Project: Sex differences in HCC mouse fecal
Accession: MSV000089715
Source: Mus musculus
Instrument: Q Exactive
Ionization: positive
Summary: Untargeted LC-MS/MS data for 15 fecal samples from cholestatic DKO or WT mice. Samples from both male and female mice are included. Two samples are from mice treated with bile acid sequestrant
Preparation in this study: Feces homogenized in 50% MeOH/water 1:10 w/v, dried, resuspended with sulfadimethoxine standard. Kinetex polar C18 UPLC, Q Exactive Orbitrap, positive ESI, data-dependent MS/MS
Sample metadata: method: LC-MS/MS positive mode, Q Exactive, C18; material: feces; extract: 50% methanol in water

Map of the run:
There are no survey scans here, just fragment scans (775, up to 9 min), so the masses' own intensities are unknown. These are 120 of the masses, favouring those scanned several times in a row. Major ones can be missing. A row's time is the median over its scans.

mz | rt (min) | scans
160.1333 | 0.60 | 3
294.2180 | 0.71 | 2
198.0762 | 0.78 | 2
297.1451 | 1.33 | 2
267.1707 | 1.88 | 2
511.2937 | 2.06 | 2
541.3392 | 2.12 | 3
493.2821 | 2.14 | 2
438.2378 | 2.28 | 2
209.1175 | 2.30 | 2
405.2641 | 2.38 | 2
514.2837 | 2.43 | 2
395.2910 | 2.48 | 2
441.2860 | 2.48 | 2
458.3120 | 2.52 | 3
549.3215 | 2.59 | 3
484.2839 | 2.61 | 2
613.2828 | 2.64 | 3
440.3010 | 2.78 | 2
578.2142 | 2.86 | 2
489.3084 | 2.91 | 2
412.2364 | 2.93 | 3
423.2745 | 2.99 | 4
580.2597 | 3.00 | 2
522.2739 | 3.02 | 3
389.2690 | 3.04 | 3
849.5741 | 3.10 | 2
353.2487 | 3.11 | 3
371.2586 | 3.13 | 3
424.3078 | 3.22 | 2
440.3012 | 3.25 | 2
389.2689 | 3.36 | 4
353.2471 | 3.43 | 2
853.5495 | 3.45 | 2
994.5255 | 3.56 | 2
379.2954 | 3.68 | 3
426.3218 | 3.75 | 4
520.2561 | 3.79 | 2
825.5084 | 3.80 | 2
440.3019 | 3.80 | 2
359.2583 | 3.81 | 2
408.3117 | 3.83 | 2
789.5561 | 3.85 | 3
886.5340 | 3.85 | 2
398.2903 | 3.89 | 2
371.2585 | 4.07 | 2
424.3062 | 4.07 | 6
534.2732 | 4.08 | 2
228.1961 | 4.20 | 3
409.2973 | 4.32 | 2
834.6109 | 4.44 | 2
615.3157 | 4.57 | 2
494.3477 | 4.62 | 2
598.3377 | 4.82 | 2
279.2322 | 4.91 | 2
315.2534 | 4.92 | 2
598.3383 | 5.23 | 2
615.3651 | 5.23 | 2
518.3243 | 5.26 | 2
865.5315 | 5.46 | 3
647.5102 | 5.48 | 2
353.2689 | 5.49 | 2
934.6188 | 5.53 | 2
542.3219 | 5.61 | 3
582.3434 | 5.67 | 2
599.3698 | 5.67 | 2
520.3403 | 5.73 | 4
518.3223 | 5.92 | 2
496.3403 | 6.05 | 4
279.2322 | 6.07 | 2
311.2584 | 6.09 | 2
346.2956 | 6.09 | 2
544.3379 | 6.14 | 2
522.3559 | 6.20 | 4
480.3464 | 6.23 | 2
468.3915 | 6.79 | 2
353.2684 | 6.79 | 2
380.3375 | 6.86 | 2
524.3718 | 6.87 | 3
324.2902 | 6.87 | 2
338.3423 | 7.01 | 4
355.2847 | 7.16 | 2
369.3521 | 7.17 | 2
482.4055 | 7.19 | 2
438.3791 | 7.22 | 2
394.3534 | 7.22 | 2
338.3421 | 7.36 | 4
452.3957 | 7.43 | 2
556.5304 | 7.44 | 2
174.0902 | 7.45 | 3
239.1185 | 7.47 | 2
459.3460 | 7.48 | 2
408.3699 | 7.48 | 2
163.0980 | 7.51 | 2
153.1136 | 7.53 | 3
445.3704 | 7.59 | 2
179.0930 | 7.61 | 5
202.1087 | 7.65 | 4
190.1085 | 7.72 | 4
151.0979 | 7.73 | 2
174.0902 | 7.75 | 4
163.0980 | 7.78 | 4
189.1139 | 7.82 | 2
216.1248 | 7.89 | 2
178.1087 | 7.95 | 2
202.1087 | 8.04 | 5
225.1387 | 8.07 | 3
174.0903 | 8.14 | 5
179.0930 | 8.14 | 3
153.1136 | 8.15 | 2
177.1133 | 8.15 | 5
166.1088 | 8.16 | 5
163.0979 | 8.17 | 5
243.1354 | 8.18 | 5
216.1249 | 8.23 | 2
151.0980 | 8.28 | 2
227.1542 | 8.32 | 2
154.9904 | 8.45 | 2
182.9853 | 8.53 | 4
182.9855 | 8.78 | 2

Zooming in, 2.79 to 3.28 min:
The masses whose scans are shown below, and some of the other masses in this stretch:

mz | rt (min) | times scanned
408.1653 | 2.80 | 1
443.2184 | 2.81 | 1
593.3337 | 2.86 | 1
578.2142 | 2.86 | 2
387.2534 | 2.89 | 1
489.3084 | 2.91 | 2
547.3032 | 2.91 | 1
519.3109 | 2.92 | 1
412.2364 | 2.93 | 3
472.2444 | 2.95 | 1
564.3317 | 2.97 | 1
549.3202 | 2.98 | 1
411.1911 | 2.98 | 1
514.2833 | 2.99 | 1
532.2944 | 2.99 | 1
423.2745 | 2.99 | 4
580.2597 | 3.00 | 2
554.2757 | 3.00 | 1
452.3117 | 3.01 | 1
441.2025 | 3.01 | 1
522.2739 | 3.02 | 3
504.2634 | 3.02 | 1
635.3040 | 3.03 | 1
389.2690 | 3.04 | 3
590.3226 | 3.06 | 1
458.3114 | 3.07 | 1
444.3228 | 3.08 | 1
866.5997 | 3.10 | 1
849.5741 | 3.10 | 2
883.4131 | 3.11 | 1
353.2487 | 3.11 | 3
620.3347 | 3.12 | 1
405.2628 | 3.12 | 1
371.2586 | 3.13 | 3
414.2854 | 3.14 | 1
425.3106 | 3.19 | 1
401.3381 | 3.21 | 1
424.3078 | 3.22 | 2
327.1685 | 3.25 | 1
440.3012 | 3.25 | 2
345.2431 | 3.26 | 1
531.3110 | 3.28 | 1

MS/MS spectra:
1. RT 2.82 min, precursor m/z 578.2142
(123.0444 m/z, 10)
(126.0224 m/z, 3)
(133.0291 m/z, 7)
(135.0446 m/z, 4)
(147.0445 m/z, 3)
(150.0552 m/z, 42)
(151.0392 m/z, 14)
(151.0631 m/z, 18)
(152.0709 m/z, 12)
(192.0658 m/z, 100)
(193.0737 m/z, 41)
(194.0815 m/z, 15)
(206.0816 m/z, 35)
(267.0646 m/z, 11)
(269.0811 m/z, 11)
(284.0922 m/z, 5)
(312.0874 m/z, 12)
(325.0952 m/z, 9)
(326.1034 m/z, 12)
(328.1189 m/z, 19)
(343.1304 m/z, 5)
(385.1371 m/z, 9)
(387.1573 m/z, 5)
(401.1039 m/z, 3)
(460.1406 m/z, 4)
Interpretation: [M+H]+ of C30H31N3O9; a weak lead is CC(=O)NCCc1ccc2c(c1)OC(c1ccc3c(c1)OC(NC(C)=O)C(c1ccc(O)c(O)c1)O3)C(NC(C)=O)O2 or something close to it. Likely class: Benzodioxanes.
Fragment ions: m/z 343.1304 C18H19N2O5+; m/z 328.1189 C18H18NO5+; m/z 326.1034 C18H16NO5+; m/z 312.0874 C17H14NO5+; m/z 284.0922 C16H14NO4+; m/z 269.0811 C16H13O4+; m/z 267.0646 C16H11O4+; m/z 206.0816 C11H12NO3+; m/z 194.0815 C10H12NO3+; m/z 193.0737 C10H11NO3+•; m/z 192.0658 C10H10NO3+; m/z 152.0709 C8H10NO2+; m/z 151.0631 C8H9NO2+•; m/z 151.0392 C8H7O3+; m/z 150.0552 C8H8NO2+; m/z 133.0291 C8H5O2+; m/z 123.0444 C7H7O2+
Chance of each structure for C30H31N3O9 [M+H]+: CC(=O)NCCc1ccc2c(c1)OC(NC(C)=O)C(c1ccc3c(c1)OC(NC(C)=O)C(c1ccc(O)c(O)c1)O3)O2 0.11; CC(=O)NCCc1ccc2c(c1)OC(c1ccc3c(c1)OC(NC(C)=O)C(c1ccc(O)c(O)c1)O3)C(NC(C)=O)O2 0.11; CC(=O)NCCc1ccc2c(c1)OC(c1ccc3c(c1)OC(c1ccc(O)c(O)c1)C(NC(C)=O)O3)C(NC(C)=O)O2 0.11; CC(=O)NCCc1ccc2c(c1)OC(NC(C)=O)C(c1ccc3c(c1)OC(c1ccc(O)c(O)c1)C(NC(C)=O)O3)O2 0.10; other 0.57

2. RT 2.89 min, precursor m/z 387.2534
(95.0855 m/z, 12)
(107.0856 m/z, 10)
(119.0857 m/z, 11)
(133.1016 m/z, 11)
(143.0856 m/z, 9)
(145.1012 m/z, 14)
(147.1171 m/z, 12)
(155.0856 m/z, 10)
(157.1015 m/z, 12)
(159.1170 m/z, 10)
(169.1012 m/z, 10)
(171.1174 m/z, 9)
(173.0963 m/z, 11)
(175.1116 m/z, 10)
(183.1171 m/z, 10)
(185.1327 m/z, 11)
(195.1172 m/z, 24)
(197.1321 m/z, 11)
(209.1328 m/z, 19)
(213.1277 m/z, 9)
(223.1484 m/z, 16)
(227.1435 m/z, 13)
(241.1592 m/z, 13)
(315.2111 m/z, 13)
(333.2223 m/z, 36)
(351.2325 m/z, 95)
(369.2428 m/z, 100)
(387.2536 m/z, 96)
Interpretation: Composition C24H35O4+; not identified further. Likely class: Steroids and steroid derivatives.
Fragment ions: m/z 387.2536 C24H35O4+ (precursor); m/z 369.2428 C24H33O3+; m/z 351.2325 C24H31O2+; m/z 333.2223 C24H29O+; m/z 315.2111 C24H27+; m/z 241.1592 C17H21O+; m/z 227.1435 C16H19O+; m/z 223.1484 C17H19+; m/z 213.1277 C15H17O+; m/z 209.1328 C16H17+; m/z 197.1321 C15H17+; m/z 195.1172 C15H15+; m/z 185.1327 C14H17+; m/z 183.1171 C14H15+; m/z 175.1116 C12H15O+; m/z 173.0963 C12H13O+; m/z 171.1174 C13H15+; m/z 169.1012 C13H13+; m/z 159.1170 C12H15+; m/z 157.1015 C12H13+; m/z 155.0856 C12H11+; m/z 147.1171 C11H15+; m/z 145.1012 C11H13+; m/z 143.0856 C11H11+; m/z 133.1016 C10H13+; m/z 119.0857 C9H11+; m/z 107.0856 C8H11+; m/z 95.0855 C7H11+

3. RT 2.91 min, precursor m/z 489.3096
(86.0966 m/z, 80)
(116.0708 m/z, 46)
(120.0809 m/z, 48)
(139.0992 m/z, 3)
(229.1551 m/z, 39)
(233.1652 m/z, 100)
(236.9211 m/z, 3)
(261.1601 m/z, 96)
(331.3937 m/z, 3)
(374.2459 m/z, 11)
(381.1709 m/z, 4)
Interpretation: C26H41N4O5+; most likely C26H40N4O5 as [M+H]+. No structure assigned. Likely class: Polypeptides.
Fragment ions: m/z 261.1601 C15H21N2O2+; m/z 233.1652 C14H21N2O+; m/z 229.1551 C11H21N2O3+; m/z 120.0809 C8H10N+; m/z 116.0708 C5H10NO2+; m/z 86.0966 C5H12N+
Chance of each structure for C26H40N4O5 [M+H]+: CCC(C)C(N)C(=O)NC(Cc1ccccc1)C(=O)NC(C(=O)N1CCCC1C(=O)O)C(C)CC (in silico) 0.09; CCC(C)C(N)C(=O)NC(Cc1ccccc1)C(=O)NC(CC(C)C)C(=O)N1CCCC1C(=O)O (in silico) 0.03; CCC(C)C(NC(=O)C(Cc1ccccc1)NC(=O)C(N)CC(C)C)C(=O)N1CCCC1C(=O)O (in silico) 0.03; other 0.85

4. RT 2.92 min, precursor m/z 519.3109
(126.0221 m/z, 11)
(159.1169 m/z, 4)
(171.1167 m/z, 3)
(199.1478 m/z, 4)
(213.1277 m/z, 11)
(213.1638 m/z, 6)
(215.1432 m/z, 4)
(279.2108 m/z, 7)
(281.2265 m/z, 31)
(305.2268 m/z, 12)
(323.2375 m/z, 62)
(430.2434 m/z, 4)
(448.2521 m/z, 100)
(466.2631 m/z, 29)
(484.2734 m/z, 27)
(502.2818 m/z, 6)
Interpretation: [M+NH4]+ of C25H43NO7S; probably CC(CC(=O)NCCS(=O)(=O)O)C1CCC2C3C(O)CC4CC(O)CCC4(C)C3CC(O)C12C or a near isomer. Likely class: Steroids and steroid derivatives.
Fragment ions: m/z 484.2734 C25H42NO6S+; m/z 466.2631 C25H40NO5S+; m/z 448.2521 C25H38NO4S+; m/z 281.2265 C21H29+; m/z 213.1638 C16H21+; m/z 213.1277 C15H17O+; m/z 199.1478 C15H19+; m/z 159.1169 C12H15+; m/z 126.0221 C2H8NO3S+
Chance of each structure for C25H43NO7S [M+NH4]+: CC(CC(=O)NCCS(=O)(=O)O)C1CCC2C3C(O)CC4CC(O)CCC4(C)C3CC(O)C12C 0.47; CC12CCC(O)CC1CC(O)C1C2CC(O)C2(C)C(CCCC(=O)NCCS(=O)(=O)O)CCC12 0.12; other 0.41

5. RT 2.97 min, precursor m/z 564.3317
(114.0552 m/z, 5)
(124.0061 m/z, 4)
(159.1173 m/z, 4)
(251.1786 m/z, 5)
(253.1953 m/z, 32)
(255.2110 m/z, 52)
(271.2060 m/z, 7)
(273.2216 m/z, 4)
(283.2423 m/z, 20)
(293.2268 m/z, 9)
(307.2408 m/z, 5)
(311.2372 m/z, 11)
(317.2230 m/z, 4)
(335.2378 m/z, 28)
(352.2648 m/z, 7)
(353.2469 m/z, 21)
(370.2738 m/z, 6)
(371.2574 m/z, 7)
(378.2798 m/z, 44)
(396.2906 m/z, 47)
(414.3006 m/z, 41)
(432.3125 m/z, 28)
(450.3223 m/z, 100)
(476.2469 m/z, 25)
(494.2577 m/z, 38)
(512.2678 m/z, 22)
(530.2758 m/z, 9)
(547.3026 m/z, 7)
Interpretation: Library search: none. Tentative formulas, best first: C34H46NO6+, score 0.58; C27H51NO9P+, score 0.10. If C34H46NO6+: assigned product ions: 432.3125 C26H42NO4+, 414.3006 C26H40NO3+, 396.2906 C26H38NO2+, 378.2798 C26H36NO+, 371.2574 C24H35O3+, 370.2738 C24H36NO2+, 353.2469 C24H33O2+, 352.2648 C24H34NO+, 335.2378 C24H31O+, 311.2372 C22H31O+, 293.2268 C22H29+, 283.2423 C21H31+, 271.2060 C19H27O+, 255.2110 C19H27+, 253.1953 C19H25+, 159.1173 C12H15+, 114.0552 C5H8NO2+.

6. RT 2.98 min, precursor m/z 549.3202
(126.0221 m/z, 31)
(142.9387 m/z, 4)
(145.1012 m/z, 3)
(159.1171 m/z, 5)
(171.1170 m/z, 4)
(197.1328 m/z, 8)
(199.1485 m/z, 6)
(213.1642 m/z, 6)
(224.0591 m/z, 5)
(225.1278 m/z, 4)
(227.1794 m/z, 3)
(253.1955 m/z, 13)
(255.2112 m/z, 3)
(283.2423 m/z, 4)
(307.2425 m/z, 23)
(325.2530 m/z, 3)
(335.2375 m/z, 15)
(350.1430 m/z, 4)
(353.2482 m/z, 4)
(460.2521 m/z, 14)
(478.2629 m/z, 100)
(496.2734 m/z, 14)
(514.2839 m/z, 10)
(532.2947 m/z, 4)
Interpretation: [M+NH4]+ of C26H45NO8S; a weak lead is CC(CC(O)C(=O)NCCS(=O)(=O)O)C1CCC2C3C(O)CC4CC(O)CCC4(C)C3CC(O)C12C or something close to it. Likely class: Steroids and steroid derivatives.
Fragment ions: m/z 532.2947 C26H46NO8S+; m/z 514.2839 C26H44NO7S+; m/z 496.2734 C26H42NO6S+; m/z 478.2629 C26H40NO5S+; m/z 460.2521 C26H38NO4S+; m/z 283.2423 C21H31+; m/z 253.1955 C19H25+; m/z 224.0591 C7H14NO5S+; m/z 213.1642 C16H21+; m/z 199.1485 C15H19+; m/z 197.1328 C15H17+; m/z 171.1170 C13H15+; m/z 159.1171 C12H15+; m/z 126.0221 C2H8NO3S+
Chance of each structure for C26H45NO8S [M+NH4]+: CC(CC(O)C(=O)NCCS(=O)(=O)O)C1CCC2C3C(O)CC4CC(O)CCC4(C)C3CC(O)C12C 0.25; CC(CC(O)C(=O)NCCS(=O)(=O)O)C1CC(O)C2C3C(O)CC4CC(O)CCC4(C)C3CCC12C 0.07; other 0.68

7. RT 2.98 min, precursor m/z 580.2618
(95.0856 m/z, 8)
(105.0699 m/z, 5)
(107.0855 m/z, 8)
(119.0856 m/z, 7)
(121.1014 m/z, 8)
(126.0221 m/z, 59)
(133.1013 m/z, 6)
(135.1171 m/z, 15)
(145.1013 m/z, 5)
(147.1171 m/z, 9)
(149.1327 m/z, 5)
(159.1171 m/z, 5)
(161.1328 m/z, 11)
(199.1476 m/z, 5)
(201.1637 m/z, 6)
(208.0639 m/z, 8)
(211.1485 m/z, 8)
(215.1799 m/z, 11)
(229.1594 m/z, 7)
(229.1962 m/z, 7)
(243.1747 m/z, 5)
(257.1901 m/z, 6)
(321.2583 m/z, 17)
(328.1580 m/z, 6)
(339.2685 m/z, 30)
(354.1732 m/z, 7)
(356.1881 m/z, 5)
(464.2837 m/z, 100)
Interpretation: Level 3: C26H45NO9S2 | [M+H]+ | CC(CCC(=O)NCCS(=O)(=O)O)C1CCC2C3CCC4CC(OS(=O)(=O)O)CCC4(C)C3CC(O)C12C or isomer Could also be CC(CCC(=O)NCCS(=O)(=O)O)C1CCC2C3C(O)CC4CC(OS(=O)(=O)O)CCC4(C)C3CCC12C.
Fragment ions: m/z 354.1732 C18H28NO4S+; m/z 339.2685 C24H35O+; m/z 328.1580 C16H26NO4S+; m/z 321.2583 C24H33+; m/z 257.1901 C18H25O+; m/z 243.1747 C17H23O+; m/z 229.1962 C17H25+; m/z 229.1594 C16H21O+; m/z 215.1799 C16H23+; m/z 211.1485 C16H19+; m/z 208.0639 C7H14NO4S+; m/z 201.1637 C15H21+; m/z 161.1328 C12H17+; m/z 159.1171 C12H15+; m/z 149.1327 C11H17+; m/z 147.1171 C11H15+; m/z 135.1171 C10H15+; m/z 133.1013 C10H13+; m/z 126.0221 C2H8NO3S+; m/z 121.1014 C9H13+; m/z 107.0855 C8H11+

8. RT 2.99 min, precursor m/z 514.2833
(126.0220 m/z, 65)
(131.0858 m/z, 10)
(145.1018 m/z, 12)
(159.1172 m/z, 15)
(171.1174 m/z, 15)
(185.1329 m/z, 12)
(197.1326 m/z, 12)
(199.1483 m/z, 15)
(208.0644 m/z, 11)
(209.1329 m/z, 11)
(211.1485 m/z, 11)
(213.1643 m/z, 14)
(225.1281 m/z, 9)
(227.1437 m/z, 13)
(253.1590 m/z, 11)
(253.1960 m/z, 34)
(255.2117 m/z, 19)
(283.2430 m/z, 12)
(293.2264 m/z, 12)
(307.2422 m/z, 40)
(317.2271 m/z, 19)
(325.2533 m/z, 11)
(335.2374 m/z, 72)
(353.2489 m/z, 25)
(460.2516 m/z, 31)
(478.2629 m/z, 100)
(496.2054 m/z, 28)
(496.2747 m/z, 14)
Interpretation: Comes out with scan 6, and the two masses fit one molecule, C26H45NO8S, as [M+NH4]+ there and [M+H-H2O]+ here. The ion is then C26H44NO7S+.
Fragment ions: m/z 496.2747 C26H42NO6S+; m/z 478.2629 C26H40NO5S+; m/z 460.2516 C26H38NO4S+; m/z 353.2489 C24H33O2+; m/z 335.2374 C24H31O+; m/z 325.2533 C23H33O+; m/z 317.2271 C24H29+; m/z 307.2422 C23H31+; m/z 283.2430 C21H31+; m/z 255.2117 C19H27+; m/z 253.1960 C19H25+; m/z 253.1590 C18H21O+; m/z 227.1437 C16H19O+; m/z 225.1281 C16H17O+; m/z 213.1643 C16H21+; m/z 211.1485 C16H19+; m/z 209.1329 C16H17+; m/z 208.0644 C7H14NO4S+; m/z 199.1483 C15H19+; m/z 197.1326 C15H17+; m/z 185.1329 C14H17+; m/z 171.1174 C13H15+; m/z 159.1172 C12H15+; m/z 145.1018 C11H13+; m/z 131.0858 C10H11+; m/z 126.0220 C2H8NO3S+
Chance of each structure for C26H43NO7S [M+H]+: CC(=CCC(=O)NCCS(=O)(=O)O)C1CCC2C3C(O)C(O)C4CC(O)CCC4(C)C3CCC12C (in silico) 0.17; CC(=CCC(=O)NCCS(=O)(=O)O)C1CCC2C3C(O)CC4CC(O)CCC4(C)C3CC(O)C12C (in silico) 0.04; other 0.79

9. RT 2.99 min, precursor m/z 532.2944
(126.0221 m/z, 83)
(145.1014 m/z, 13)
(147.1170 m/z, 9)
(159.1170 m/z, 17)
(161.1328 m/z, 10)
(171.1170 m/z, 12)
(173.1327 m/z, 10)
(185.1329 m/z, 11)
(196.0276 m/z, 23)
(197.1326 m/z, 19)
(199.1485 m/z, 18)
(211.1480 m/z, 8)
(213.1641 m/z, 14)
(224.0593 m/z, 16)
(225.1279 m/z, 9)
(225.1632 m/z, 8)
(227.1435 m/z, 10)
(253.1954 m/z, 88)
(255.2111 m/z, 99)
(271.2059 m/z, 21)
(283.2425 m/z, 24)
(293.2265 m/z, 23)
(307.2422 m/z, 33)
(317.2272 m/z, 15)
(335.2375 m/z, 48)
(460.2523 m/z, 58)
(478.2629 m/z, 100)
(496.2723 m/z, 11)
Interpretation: Comes out with scan 6, and the two masses fit one molecule, C26H45NO8S, as [M+NH4]+ there and [M+H]+ here. The ion is then C26H46NO8S+.
Fragment ions: m/z 496.2723 C26H42NO6S+; m/z 478.2629 C26H40NO5S+; m/z 460.2523 C26H38NO4S+; m/z 335.2375 C24H31O+; m/z 317.2272 C24H29+; m/z 307.2422 C23H31+; m/z 283.2425 C21H31+; m/z 271.2059 C19H27O+; m/z 255.2111 C19H27+; m/z 253.1954 C19H25+; m/z 227.1435 C16H19O+; m/z 225.1632 C17H21+; m/z 225.1279 C16H17O+; m/z 224.0593 C7H14NO5S+; m/z 213.1641 C16H21+; m/z 211.1480 C16H19+; m/z 199.1485 C15H19+; m/z 197.1326 C15H17+; m/z 196.0276 C5H10NO5S+; m/z 185.1329 C14H17+; m/z 173.1327 C13H17+; m/z 171.1170 C13H15+; m/z 161.1328 C12H17+; m/z 159.1170 C12H15+; m/z 147.1170 C11H15+; m/z 145.1014 C11H13+; m/z 126.0221 C2H8NO3S+

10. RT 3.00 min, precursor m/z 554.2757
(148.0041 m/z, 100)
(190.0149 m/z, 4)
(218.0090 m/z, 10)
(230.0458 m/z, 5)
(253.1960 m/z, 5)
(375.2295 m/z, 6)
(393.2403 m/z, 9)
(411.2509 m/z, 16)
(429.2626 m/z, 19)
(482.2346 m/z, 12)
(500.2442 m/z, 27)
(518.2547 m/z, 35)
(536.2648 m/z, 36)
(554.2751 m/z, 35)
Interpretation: Elutes with scan 6, and together they fit one molecule, C26H45NO8S, as [M+NH4]+ there and [M+Na]+ here. The ion is then C26H45NNaO8S+.
Fragment ions: m/z 554.2751 C26H45NNaO8S+ (precursor); m/z 536.2648 C26H43NNaO7S+; m/z 429.2626 C24H38NaO5+
Chance of each structure for C26H45NO8S [M+Na]+: CC(CCC(=O)NCCS(=O)(=O)O)C1CCC2C3C(O)C(O)C4CC(O)CCC4(C)C3CC(O)C12C (in silico) 0.08; CC(CCC(=O)NCCS(=O)(=O)O)C1CCC2C3C(O)CC4C(O)C(O)CCC4(C)C3CC(O)C12C 0.04; other 0.88

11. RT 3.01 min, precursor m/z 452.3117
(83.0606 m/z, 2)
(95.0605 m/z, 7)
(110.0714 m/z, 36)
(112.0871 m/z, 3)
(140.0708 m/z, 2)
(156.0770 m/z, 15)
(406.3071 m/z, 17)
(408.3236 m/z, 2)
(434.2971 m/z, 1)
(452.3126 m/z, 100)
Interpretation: C24H42N3O5+; most likely C24H41N3O5 as [M+H]+. No structure assigned. Likely class: Carboxylic acids and derivatives.
Fragment ions: m/z 452.3126 C24H42N3O5+ (precursor); m/z 408.3236 C23H42N3O3+; m/z 406.3071 C23H40N3O3+; m/z 156.0770 C6H10N3O2+; m/z 140.0708 C7H10NO2+; m/z 112.0871 C5H10N3+; m/z 110.0714 C5H8N3+; m/z 95.0605 C5H7N2+; m/z 83.0606 C4H7N2+
Chance of each structure for C24H41N3O5 [M+H]+: O=C(O)CCCCCCCCCCCCCCCCC(=O)NC(Cc1cnc[nH]1)C(=O)O (in silico) 0.09; O=C(CCCCCCCC1OC1CCCCCCCCO)NC(Cc1cnc[nH]1)C(=O)O (in silico) 0.05; other 0.86

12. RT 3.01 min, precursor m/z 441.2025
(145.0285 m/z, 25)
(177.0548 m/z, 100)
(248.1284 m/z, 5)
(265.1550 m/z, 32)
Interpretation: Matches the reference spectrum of Diferuloyl putrescine. Formula C24H28N2O6, ion [M+H]+, structure COc1cc(C=CC(=O)NCCCCNC(=O)C=Cc2ccc(O)c(OC)c2)ccc1O. Class: Benzenoids / Phenols.
Fragment ions: m/z 265.1550 C14H21N2O3+ from *NCCCCNC(=O)C=Cc1ccc(O)c(OC)c1; m/z 248.1284 C14H18NO3+ from *CCCCNC(=O)C=Cc1ccc(O)c(OC)c1; m/z 177.0548 C10H9O3+ feruloyl acylium; m/z 145.0285 C9H5O2+

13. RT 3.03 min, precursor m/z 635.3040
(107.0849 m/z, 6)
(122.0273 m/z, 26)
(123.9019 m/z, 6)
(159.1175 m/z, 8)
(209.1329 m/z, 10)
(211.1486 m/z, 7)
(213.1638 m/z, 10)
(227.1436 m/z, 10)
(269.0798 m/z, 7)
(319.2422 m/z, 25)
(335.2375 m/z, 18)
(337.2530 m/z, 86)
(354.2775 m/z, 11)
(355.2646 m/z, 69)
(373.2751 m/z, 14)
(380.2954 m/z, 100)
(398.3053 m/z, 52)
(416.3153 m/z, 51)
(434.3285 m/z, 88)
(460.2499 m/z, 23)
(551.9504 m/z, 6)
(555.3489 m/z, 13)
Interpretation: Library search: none. No formula scored well. Mass differences fit SO3 to 555.3489. Low-mass fragments fit 159.1175 C12H15+.

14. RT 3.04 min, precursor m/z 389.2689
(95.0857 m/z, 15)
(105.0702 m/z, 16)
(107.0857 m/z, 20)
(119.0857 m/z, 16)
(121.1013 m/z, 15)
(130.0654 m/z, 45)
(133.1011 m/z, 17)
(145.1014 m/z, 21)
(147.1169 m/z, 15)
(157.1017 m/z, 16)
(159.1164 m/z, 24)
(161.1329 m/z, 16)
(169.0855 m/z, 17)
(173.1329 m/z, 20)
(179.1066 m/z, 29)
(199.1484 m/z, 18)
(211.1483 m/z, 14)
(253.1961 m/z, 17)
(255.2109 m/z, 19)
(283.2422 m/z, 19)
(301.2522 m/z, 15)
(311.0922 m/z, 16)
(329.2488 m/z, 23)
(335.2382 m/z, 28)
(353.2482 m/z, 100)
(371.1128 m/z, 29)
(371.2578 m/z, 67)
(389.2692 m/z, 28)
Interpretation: Composition C24H37O4+; not identified further. Likely class: Steroids and steroid derivatives.
Fragment ions: m/z 389.2692 C24H37O4+ (precursor); m/z 371.2578 C24H35O3+; m/z 353.2482 C24H33O2+; m/z 335.2382 C24H31O+; m/z 329.2488 C22H33O2+; m/z 301.2522 C21H33O+; m/z 283.2422 C21H31+; m/z 255.2109 C19H27+; m/z 253.1961 C19H25+; m/z 211.1483 C16H19+; m/z 199.1484 C15H19+; m/z 179.1066 C11H15O2+; m/z 173.1329 C13H17+; m/z 169.0855 C9H13O3+; m/z 161.1329 C12H17+; m/z 159.1164 C12H15+; m/z 157.1017 C12H13+; m/z 147.1169 C11H15+; m/z 145.1014 C11H13+; m/z 133.1011 C10H13+; m/z 121.1013 C9H13+; m/z 119.0857 C9H11+; m/z 107.0857 C8H11+; m/z 105.0702 C8H9+; m/z 95.0857 C7H11+

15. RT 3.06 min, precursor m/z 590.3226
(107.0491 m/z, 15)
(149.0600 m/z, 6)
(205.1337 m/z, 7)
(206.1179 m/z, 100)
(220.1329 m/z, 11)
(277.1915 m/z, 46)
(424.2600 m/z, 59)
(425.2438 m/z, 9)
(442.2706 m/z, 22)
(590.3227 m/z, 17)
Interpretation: C34H44N3O6+; most likely C34H43N3O6 as [M+H]+. No structure assigned. Likely class: Phenols.
Fragment ions: m/z 590.3227 C34H44N3O6+ (precursor); m/z 442.2706 C25H36N3O4+; m/z 425.2438 C25H33N2O4+; m/z 424.2600 C25H34N3O3+; m/z 277.1915 C16H25N2O2+; m/z 220.1329 C13H18NO2+; m/z 206.1179 C12H16NO2+; m/z 205.1337 C12H17N2O+; m/z 149.0600 C9H9O2+; m/z 107.0491 C7H7O+
Chance of each structure for C34H43N3O6 [M+H]+: O=C(CCc1ccc(O)cc1)NCCCCN(CCCNC(=O)CCc1ccc(O)cc1)C(=O)CCc1ccc(O)cc1 (in silico) 0.20; other 0.80

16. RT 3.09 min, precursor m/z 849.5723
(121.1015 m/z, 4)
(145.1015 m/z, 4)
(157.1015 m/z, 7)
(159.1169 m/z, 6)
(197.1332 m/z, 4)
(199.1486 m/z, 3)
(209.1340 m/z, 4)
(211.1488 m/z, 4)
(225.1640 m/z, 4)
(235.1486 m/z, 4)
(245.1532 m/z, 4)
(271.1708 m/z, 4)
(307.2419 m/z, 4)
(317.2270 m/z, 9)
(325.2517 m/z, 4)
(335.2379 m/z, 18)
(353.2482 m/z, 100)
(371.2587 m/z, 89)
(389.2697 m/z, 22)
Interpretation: Composition C48H81O12+; not identified further. Likely class: Steroids and steroid derivatives.
Fragment ions: m/z 389.2697 C24H37O4+; m/z 371.2587 C24H35O3+; m/z 353.2482 C24H33O2+; m/z 335.2379 C24H31O+; m/z 317.2270 C24H29+; m/z 245.1532 C16H21O2+; m/z 225.1640 C17H21+; m/z 211.1488 C16H19+; m/z 197.1332 C15H17+; m/z 159.1169 C12H15+; m/z 157.1015 C12H13+

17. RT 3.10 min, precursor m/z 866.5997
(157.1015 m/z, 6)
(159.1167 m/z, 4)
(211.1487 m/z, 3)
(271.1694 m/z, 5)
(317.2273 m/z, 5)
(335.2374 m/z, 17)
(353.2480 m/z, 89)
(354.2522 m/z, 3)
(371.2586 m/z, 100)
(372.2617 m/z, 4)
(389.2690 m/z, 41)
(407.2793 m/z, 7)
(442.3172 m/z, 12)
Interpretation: Composition C48H84NO12+; not identified further. This ion alone may not settle the call.
Fragment ions: m/z 442.3172 C24H44NO6+; m/z 407.2793 C24H39O5+; m/z 389.2690 C24H37O4+; m/z 371.2586 C24H35O3+; m/z 353.2480 C24H33O2+; m/z 335.2374 C24H31O+; m/z 317.2273 C24H29+; m/z 271.1694 C18H23O2+; m/z 157.1015 C12H13+

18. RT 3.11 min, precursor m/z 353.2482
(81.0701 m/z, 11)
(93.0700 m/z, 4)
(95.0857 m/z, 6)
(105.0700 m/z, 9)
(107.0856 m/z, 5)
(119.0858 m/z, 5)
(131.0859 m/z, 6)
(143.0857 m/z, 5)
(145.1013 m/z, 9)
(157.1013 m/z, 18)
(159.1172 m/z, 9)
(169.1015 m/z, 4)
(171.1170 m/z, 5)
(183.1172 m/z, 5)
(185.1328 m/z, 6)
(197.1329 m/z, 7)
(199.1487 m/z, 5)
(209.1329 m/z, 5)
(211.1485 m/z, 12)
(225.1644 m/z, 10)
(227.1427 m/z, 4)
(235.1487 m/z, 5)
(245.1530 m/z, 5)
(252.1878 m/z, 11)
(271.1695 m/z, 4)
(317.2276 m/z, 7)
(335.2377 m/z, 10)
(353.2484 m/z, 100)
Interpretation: Composition C24H33O2+; not identified further. Likely class: Steroids and steroid derivatives. May be an in-source fragment.
Fragment ions: m/z 353.2484 C24H33O2+ (precursor); m/z 335.2377 C24H31O+; m/z 317.2276 C24H29+; m/z 271.1695 C18H23O2+; m/z 252.1878 C19H24+•; m/z 245.1530 C16H21O2+; m/z 235.1487 C18H19+; m/z 227.1427 C16H19O+; m/z 225.1644 C17H21+; m/z 211.1485 C16H19+; m/z 209.1329 C16H17+; m/z 199.1487 C15H19+; m/z 197.1329 C15H17+; m/z 185.1328 C14H17+; m/z 183.1172 C14H15+; m/z 171.1170 C13H15+; m/z 169.1015 C13H13+; m/z 159.1172 C12H15+; m/z 157.1013 C12H13+; m/z 145.1013 C11H13+; m/z 143.0857 C11H11+; m/z 131.0859 C10H11+; m/z 119.0858 C9H11+; m/z 107.0856 C8H11+; m/z 105.0700 C8H9+; m/z 95.0857 C7H11+; m/z 93.0700 C7H9+; m/z 81.0701 C6H9+

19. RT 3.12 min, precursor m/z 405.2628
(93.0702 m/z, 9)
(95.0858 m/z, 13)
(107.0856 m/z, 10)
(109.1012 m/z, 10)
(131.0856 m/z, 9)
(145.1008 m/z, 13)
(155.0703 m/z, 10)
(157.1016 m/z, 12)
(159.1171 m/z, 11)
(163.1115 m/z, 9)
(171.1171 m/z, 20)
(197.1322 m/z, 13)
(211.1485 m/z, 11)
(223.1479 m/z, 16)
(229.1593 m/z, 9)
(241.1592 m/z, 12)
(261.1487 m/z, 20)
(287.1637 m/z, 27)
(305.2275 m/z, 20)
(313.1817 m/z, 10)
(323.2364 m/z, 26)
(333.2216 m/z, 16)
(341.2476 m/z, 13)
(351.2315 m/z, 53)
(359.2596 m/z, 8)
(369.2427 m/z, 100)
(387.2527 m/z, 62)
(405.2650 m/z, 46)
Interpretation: Composition C24H37O5+; not identified further. Likely class: Steroids and steroid derivatives. May be an in-source fragment.
Fragment ions: m/z 405.2650 C24H37O5+ (precursor); m/z 387.2527 C24H35O4+; m/z 369.2427 C24H33O3+; m/z 359.2596 C23H35O3+; m/z 351.2315 C24H31O2+; m/z 341.2476 C23H33O2+; m/z 333.2216 C24H29O+; m/z 323.2364 C23H31O+; m/z 305.2275 C23H29+; m/z 287.1637 C18H23O3+; m/z 261.1487 C16H21O3+; m/z 241.1592 C17H21O+; m/z 229.1593 C16H21O+; m/z 211.1485 C16H19+; m/z 197.1322 C15H17+; m/z 171.1171 C13H15+; m/z 163.1115 C11H15O+; m/z 159.1171 C12H15+; m/z 157.1016 C12H13+; m/z 155.0703 C8H11O3+; m/z 145.1008 C11H13+; m/z 131.0856 C10H11+; m/z 109.1012 C8H13+; m/z 107.0856 C8H11+; m/z 95.0858 C7H11+; m/z 93.0702 C7H9+

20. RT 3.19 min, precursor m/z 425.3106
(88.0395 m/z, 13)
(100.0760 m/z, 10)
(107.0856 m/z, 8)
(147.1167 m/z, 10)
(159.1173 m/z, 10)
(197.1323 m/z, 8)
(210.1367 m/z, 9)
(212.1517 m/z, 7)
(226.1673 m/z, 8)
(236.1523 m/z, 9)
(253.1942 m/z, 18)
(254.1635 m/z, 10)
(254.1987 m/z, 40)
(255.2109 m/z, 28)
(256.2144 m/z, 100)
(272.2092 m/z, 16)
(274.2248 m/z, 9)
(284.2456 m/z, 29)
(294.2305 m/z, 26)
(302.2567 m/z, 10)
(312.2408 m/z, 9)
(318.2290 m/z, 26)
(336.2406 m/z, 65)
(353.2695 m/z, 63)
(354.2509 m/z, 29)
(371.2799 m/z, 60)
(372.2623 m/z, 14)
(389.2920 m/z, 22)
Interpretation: Tentative composition C24H42NO5+. The selected precursor is its M+1 isotope peak.

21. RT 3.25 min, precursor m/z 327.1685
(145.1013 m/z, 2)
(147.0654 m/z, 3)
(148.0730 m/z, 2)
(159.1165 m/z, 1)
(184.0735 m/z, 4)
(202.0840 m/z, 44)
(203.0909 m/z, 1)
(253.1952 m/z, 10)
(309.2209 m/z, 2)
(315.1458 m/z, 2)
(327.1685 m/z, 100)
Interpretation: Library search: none. No formula scored well. Low-mass fragments fit 147.0654 C6H11O4+, 145.1013 C11H13+.

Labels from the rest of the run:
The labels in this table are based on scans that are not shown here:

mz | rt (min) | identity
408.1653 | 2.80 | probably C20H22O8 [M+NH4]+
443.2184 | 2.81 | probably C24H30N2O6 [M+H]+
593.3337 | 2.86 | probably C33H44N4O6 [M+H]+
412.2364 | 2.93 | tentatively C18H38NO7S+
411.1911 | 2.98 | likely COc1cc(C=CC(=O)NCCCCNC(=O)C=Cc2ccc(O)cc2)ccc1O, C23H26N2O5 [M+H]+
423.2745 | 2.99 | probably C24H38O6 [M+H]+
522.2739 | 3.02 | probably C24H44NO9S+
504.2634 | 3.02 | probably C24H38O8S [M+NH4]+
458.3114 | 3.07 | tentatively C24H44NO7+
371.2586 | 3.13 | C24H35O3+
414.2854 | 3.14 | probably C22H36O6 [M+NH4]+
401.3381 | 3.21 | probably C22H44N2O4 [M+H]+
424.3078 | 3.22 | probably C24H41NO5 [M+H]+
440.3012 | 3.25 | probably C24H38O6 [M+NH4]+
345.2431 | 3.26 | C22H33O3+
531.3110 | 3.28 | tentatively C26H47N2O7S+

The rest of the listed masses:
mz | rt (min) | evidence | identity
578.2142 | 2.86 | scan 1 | tentatively CC(=O)NCCc1ccc2c(c1)OC(c1ccc3c(c1)OC(NC(C)=O)C(c1ccc(O)c(O)c1)O3)C(NC(C)=O)O2 or an isomer, C30H31N3O9 [M+H]+
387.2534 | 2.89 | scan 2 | C24H35O4+
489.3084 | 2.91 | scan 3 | probably C26H40N4O5 [M+H]+
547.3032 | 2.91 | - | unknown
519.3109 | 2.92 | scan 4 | likely CC(CC(=O)NCCS(=O)(=O)O)C1CCC2C3C(O)CC4CC(O)CCC4(C)C3CC(O)C12C or an isomer, C25H43NO7S [M+NH4]+
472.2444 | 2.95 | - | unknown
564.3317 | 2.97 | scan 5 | unknown
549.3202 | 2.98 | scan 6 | tentatively CC(CC(O)C(=O)NCCS(=O)(=O)O)C1CCC2C3C(O)CC4CC(O)CCC4(C)C3CC(O)C12C or an isomer, C26H45NO8S [M+NH4]+
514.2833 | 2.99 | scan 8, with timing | probably [M+H-H2O]+ of the molecule that gives 549.3202 (C26H45NO8S)
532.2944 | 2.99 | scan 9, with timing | probably [M+H]+ of the molecule that gives 549.3202 (C26H45NO8S)
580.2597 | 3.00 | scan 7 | tentatively CC(CCC(=O)NCCS(=O)(=O)O)C1CCC2C3CCC4CC(OS(=O)(=O)O)CCC4(C)C3CC(O)C12C or an isomer, C26H45NO9S2 [M+H]+
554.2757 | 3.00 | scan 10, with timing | probably [M+Na]+ of the molecule that gives 549.3202 (C26H45NO8S)
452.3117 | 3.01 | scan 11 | probably C24H41N3O5 [M+H]+
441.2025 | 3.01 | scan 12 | putatively Diferuloyl putrescine, C24H28N2O6 [M+H]+
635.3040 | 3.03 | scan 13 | unknown
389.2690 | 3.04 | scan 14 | C24H37O4+
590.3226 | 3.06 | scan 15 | probably C34H43N3O6 [M+H]+
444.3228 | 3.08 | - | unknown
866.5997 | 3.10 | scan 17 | probably C48H84NO12+
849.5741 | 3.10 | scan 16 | C48H81O12+
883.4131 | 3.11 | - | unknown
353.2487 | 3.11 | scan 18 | C24H33O2+
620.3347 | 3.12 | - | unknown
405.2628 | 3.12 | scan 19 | C24H37O5+
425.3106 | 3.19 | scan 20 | perhaps an isotope peak of C24H42NO5+
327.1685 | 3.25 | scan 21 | unknown

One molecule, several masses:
- At 2.98 min, 4 masses probably come from one molecule, tentatively CC(CC(O)C(=O)NCCS(=O)(=O)O)C1CCC2C3C(O)CC4CC(O)CCC4(C)C3CC(O)C12C or an isomer (C26H45NO8S): 549.3202 [M+NH4]+, 532.2944 [M+H]+, 554.2757 [M+Na]+ and 514.2833 [M+H-H2O]+.